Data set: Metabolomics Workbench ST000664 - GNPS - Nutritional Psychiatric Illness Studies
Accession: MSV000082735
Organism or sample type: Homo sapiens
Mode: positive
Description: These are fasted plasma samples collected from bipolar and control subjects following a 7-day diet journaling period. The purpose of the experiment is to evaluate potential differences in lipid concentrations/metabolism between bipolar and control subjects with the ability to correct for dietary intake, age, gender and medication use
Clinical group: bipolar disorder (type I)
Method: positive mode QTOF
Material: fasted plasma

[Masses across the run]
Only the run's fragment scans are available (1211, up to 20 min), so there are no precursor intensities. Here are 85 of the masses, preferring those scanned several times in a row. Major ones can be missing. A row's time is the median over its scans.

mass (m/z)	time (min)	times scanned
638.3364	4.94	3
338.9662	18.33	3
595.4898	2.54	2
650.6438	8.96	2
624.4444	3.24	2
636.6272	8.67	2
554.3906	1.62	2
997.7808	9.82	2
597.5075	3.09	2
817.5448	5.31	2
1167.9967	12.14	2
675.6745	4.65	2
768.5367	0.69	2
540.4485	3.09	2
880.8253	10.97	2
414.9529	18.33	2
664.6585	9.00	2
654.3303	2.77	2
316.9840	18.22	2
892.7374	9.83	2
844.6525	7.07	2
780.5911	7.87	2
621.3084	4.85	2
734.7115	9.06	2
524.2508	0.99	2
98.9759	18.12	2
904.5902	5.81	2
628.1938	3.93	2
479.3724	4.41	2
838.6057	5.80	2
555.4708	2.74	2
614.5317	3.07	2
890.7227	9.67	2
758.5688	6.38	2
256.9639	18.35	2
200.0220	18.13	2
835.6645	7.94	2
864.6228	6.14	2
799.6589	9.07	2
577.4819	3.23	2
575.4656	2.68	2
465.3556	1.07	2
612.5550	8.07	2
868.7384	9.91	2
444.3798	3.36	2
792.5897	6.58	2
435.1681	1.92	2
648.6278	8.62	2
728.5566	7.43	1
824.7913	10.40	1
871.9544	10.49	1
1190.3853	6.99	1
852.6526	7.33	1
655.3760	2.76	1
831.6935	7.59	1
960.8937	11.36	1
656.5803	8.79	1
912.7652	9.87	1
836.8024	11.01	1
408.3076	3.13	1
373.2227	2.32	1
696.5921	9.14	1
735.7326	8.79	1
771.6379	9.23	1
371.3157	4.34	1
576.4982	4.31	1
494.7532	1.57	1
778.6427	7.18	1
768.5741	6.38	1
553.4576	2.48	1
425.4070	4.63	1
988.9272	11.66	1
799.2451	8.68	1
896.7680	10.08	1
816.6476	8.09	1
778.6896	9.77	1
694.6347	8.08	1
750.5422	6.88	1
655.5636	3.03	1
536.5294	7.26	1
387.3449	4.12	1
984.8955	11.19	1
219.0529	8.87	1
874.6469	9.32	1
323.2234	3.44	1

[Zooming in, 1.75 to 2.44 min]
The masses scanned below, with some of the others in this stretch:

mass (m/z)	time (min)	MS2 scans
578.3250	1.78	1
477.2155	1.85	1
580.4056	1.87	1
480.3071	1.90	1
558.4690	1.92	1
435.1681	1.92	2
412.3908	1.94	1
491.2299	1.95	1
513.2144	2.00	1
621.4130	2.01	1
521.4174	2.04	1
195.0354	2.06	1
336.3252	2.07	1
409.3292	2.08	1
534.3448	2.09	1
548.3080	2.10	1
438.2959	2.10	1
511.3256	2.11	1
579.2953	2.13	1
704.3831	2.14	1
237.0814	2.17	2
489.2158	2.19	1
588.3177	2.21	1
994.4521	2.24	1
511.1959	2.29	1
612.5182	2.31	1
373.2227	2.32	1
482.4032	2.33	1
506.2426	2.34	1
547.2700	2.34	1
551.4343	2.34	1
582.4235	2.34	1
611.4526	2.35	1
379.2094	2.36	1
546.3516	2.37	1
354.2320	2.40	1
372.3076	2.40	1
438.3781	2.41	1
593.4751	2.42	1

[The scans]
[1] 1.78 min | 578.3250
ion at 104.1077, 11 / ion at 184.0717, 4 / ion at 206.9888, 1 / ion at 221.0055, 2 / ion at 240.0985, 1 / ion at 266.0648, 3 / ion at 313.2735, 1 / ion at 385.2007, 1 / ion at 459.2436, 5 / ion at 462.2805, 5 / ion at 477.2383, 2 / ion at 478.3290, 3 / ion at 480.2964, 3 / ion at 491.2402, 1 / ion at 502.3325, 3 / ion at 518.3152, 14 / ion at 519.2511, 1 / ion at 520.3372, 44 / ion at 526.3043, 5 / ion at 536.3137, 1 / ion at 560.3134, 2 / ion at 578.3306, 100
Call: By mass alone: 104.1077 C5H14NO+. Commonly read as 104.1077 (choline), though other structures fit. Tentative formulas, best first: C30H48N3O6S+ 0.22.

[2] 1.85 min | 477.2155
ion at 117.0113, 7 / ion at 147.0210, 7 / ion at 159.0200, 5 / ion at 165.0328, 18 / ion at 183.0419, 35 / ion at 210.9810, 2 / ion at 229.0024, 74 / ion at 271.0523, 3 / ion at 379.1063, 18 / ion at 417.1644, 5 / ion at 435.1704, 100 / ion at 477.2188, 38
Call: Best ion formula, uncertain: C22H39O7P2+.
Annotated peaks: 477.2188 C22H39O7P2+ precursor; 435.1704 C19H33O7P2+ loss of C3H6; 379.1063 C15H25O7P2+ loss of C7H14; 229.0024 C5H11O6P2+; 159.0200 C6H8O3P+; 147.0210 C5H8O3P+

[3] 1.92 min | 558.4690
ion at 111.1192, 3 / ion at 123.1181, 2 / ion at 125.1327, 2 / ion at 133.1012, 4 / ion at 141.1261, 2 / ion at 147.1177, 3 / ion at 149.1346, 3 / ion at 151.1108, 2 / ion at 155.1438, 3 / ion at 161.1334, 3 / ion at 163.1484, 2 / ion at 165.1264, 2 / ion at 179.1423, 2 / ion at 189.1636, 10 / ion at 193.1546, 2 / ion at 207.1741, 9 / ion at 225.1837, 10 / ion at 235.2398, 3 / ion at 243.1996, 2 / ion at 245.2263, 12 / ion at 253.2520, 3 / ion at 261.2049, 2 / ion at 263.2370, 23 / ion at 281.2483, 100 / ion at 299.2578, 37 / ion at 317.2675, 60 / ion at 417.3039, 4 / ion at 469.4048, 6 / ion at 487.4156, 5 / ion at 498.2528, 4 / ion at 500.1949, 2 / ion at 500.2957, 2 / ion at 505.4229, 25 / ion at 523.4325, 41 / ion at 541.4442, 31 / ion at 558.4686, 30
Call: Best ion formula, uncertain: C32H64NO6+.
Annotated peaks: 558.4686 C32H64NO6+ precursor; 541.4442 C32H61O6+ loss of NH3; 505.4229 C32H57O4+ loss of 2 H2O + NH3; 487.4156 C32H55O3+; 469.4048 C32H53O2+; 317.2675 C18H37O4+; 299.2578 C18H35O3+; 281.2483 C18H33O2+; 263.2370 C18H31O+; 245.2263 C18H29+; 225.1837 C14H25O2+; 207.1741 C14H23O+; 189.1636 C14H21+; 133.1012 C10H13+

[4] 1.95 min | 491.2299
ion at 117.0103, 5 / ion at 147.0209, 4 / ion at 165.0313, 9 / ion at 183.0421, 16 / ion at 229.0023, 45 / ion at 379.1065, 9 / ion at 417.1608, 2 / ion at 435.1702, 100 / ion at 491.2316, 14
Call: Best ion formula, uncertain: C23H41O7P2+.
Annotated peaks: 491.2316 C23H41O7P2+ precursor; 435.1702 C19H33O7P2+ loss of C4H8; 379.1065 C15H25O7P2+ loss of C8H16; 229.0023 C5H11O6P2+; 165.0313 C5H10O4P+; 147.0209 C5H8O3P+

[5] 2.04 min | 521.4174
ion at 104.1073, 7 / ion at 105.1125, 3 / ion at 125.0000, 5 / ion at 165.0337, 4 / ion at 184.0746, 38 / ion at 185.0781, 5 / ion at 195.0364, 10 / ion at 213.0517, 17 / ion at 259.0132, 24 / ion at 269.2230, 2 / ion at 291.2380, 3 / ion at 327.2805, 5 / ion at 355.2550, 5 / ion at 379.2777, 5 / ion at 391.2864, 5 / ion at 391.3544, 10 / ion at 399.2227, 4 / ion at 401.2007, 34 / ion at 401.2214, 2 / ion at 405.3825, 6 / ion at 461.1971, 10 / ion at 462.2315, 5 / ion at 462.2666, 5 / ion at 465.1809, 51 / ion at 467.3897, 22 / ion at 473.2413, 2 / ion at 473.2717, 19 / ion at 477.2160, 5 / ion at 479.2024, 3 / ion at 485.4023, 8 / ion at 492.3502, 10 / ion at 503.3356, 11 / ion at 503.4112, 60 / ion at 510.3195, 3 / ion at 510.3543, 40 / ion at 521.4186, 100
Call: Mass differences fit 3 H2O to 467.3897. By mass alone: 104.1073 C5H14NO+.

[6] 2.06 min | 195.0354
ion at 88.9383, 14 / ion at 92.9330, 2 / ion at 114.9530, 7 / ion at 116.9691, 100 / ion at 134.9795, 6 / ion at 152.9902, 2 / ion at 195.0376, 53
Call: Reads as inorganic or metal-containing ion.

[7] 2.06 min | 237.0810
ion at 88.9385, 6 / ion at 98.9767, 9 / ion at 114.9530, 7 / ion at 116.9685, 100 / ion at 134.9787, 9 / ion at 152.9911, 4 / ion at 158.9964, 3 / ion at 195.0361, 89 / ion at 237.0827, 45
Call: Reads as inorganic or metal-containing ion.

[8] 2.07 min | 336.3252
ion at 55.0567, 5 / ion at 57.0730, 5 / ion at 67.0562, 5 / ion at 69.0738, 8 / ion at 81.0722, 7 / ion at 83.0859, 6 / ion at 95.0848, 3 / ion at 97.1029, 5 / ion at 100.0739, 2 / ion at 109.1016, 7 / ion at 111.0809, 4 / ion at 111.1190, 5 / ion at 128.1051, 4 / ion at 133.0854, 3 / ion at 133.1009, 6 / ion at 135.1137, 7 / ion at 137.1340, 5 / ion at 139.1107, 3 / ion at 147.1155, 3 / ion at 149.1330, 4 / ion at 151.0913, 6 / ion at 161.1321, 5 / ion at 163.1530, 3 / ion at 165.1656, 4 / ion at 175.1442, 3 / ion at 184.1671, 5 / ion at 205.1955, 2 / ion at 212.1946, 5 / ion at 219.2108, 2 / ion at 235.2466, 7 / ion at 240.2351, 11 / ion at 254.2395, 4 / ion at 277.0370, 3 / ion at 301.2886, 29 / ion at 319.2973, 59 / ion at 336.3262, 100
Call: Best ion formula, uncertain: C22H42NO+. This scan alone may not settle the call.

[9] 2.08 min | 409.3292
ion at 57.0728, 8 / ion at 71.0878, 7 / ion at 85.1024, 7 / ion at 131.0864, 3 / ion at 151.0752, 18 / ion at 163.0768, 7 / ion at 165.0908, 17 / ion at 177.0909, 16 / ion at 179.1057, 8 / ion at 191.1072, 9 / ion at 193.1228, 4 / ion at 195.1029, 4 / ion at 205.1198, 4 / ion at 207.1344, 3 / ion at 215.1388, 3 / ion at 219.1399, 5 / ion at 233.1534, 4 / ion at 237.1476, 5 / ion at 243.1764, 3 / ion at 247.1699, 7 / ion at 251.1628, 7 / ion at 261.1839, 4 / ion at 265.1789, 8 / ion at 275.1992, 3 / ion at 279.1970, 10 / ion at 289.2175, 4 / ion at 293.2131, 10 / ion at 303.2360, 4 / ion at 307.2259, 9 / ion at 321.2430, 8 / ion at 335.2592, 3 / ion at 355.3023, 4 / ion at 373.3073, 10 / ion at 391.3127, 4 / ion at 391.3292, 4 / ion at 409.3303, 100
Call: Best ion formula, uncertain: C25H45O4+. This scan alone may not settle the call.
Annotated peaks: 409.3303 C25H45O4+ precursor; 355.3023 C25H39O+ loss of 3 H2O; 335.2592 C21H35O3+ loss of C4H10O; 321.2430 C20H33O3+ loss of C5H12O; 307.2259 C19H31O3+ loss of C6H14O; 293.2131 C18H29O3+ loss of C7H16O; 279.1970 C17H27O3+ loss of C8H18O; 265.1789 C16H25O3+ loss of C9H20O; 251.1628 C15H23O3+ loss of C10H22O; 237.1476 C14H21O3+ loss of C11H24O; 195.1029 C11H15O3+; 193.1228 C12H17O2+; 191.1072 C12H15O2+; 179.1057 C11H15O2+; 177.0909 C11H13O2+; 165.0908 C10H13O2+; 151.0752 C9H11O2+; 131.0864 C10H11+; 85.1024 C6H13+

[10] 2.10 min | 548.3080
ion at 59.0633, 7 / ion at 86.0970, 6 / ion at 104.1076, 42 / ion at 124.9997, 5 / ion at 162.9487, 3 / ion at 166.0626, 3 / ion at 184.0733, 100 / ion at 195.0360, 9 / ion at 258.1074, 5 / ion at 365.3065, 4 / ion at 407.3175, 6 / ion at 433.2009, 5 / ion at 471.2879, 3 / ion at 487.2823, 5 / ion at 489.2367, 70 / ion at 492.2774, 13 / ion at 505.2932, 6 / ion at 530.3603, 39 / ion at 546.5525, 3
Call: Mass differences fit C3H9N to 489.2367. By mass alone: 104.1076 C5H14NO+, 86.0970 C5H12N+. Commonly read as 104.1076 (choline), though other structures fit.

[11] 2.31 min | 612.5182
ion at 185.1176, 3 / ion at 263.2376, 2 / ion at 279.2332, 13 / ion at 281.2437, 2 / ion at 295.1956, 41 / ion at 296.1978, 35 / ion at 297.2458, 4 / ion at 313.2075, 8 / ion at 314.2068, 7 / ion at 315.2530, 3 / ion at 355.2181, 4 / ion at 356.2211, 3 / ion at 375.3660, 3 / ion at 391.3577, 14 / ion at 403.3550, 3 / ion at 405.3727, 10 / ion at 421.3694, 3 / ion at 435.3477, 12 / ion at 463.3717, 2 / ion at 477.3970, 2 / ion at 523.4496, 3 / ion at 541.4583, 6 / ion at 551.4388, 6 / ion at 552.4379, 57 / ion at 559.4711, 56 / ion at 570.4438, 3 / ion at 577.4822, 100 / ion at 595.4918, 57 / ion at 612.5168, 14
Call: Ion C36H70NO6+, likely [M+NH4]+ of C36H66O6; structure open.
Annotated peaks: 612.5168 C36H70NO6+ precursor; 595.4918 C36H67O6+ loss of NH3; 577.4822 C36H65O5+ loss of H2O + NH3; 559.4711 C36H63O4+ loss of 2 H2O + NH3; 552.4379 C33H60O6+•; 405.3727 C27H49O2+; 391.3577 C26H47O2+; 296.1978 C17H28O4+•; 279.2332 C18H31O2+

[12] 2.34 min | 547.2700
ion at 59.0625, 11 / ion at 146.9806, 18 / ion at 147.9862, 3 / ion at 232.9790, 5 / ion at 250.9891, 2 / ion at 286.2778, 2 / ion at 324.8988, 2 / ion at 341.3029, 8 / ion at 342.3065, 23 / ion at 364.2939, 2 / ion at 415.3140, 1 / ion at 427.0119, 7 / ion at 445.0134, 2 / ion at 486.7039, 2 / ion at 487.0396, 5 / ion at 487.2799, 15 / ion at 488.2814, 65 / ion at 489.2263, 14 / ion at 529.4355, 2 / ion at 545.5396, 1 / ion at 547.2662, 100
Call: Best ion formula, uncertain: C25H45N2O7P2+. Another ion of the same compound would help confirm this.

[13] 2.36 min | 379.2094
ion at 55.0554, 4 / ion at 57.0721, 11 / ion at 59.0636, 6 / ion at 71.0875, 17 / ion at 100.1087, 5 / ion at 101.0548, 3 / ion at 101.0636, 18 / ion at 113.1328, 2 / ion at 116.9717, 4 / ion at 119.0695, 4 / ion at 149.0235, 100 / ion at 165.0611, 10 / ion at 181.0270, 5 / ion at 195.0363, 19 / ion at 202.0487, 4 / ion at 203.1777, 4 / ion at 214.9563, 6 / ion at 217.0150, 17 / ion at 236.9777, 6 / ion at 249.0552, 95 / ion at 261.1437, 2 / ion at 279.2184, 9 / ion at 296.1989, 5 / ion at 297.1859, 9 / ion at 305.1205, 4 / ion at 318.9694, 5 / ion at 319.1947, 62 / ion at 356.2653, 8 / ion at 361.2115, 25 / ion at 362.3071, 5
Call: The ion is C21H31O6+. This scan alone may not settle the call.

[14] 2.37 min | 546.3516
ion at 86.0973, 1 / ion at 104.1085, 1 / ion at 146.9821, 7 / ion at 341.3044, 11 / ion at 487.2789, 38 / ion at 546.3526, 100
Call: Probably LPC 18:0, C26H54NO7P, as [M+Na]+.
Annotated peaks: 546.3526 C26H54NNaO7P+ precursor; 487.2789 C23H45NaO7P+ loss of C3H9N; 341.3044 C21H41O3+; 146.9821 C2H5NaO4P+

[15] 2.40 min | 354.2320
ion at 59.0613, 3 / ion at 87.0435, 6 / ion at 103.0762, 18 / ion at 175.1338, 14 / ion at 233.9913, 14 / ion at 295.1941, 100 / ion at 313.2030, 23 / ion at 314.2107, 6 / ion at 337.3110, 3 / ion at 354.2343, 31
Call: By mass alone: 103.0762 C5H11O2+, 87.0435 C4H7O2+.

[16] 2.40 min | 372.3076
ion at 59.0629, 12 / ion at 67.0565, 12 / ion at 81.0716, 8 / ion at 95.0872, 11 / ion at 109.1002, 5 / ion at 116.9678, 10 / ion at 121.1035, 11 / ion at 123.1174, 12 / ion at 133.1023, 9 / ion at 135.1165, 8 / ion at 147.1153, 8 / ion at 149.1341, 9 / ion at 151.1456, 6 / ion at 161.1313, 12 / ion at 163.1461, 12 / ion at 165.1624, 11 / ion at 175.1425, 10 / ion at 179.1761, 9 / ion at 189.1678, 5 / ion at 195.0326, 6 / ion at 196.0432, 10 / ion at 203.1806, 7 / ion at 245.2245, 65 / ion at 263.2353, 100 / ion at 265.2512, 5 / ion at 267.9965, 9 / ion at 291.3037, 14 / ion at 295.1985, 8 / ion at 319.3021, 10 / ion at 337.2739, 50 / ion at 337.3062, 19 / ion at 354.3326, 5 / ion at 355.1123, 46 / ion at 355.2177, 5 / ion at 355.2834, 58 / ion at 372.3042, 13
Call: Best ion formula, uncertain: C21H42NO4+. This scan alone may not settle the call.

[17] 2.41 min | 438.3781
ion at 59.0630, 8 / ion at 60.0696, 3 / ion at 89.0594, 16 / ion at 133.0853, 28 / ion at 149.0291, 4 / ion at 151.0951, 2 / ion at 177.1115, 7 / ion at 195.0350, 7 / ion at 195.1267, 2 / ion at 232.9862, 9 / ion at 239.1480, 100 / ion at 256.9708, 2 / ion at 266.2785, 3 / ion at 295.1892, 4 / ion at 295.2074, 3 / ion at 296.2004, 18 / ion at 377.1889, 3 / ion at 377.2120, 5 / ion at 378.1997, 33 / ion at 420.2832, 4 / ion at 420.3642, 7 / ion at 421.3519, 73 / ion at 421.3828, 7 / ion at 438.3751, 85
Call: Mass differences fit NH3 to 421.3519. By mass alone: 89.0594 C4H9O2+. Commonly read as 89.0594 (polyethylene glycol unit), though other structures fit.

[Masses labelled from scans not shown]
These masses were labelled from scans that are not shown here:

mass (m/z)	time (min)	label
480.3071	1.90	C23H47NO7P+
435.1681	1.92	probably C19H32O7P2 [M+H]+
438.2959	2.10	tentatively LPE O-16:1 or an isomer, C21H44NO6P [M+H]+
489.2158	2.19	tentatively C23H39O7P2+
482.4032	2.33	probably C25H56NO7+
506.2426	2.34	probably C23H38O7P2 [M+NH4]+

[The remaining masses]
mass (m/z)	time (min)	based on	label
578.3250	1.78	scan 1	unassigned
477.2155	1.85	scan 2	tentatively C22H39O7P2+
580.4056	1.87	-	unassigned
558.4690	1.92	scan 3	tentatively C32H64NO6+
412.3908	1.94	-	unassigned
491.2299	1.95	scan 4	tentatively C23H41O7P2+
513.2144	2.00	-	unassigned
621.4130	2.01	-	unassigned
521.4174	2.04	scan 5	unassigned
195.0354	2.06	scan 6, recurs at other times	probably an inorganic or metal-containing ion (perhaps background, or a peak's tail)
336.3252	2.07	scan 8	tentatively C22H42NO+
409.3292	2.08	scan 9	tentatively C25H45O4+
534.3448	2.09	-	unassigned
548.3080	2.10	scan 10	unassigned
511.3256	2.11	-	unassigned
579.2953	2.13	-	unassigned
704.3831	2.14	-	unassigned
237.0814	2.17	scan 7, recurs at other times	probably an inorganic or metal-containing ion (perhaps background, or a peak's tail)
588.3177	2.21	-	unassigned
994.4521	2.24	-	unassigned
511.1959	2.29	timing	probably [M+Na]+ of the molecule that gives 506.2426 (C23H38O7P2)
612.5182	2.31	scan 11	probably C36H66O6 [M+NH4]+
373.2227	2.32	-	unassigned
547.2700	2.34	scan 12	tentatively C25H45N2O7P2+
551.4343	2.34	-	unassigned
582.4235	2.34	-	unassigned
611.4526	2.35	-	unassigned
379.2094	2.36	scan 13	probably C21H31O6+
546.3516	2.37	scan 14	likely LPC 18:0, C26H54NO7P [M+Na]+
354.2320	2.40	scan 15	unassigned
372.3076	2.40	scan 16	tentatively C21H42NO4+
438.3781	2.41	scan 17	unassigned
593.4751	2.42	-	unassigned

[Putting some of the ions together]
- At 2.34 min, 2 masses probably come from one molecule, C23H38O7P2: 506.2426 [M+NH4]+ and 511.1959 [M+Na]+.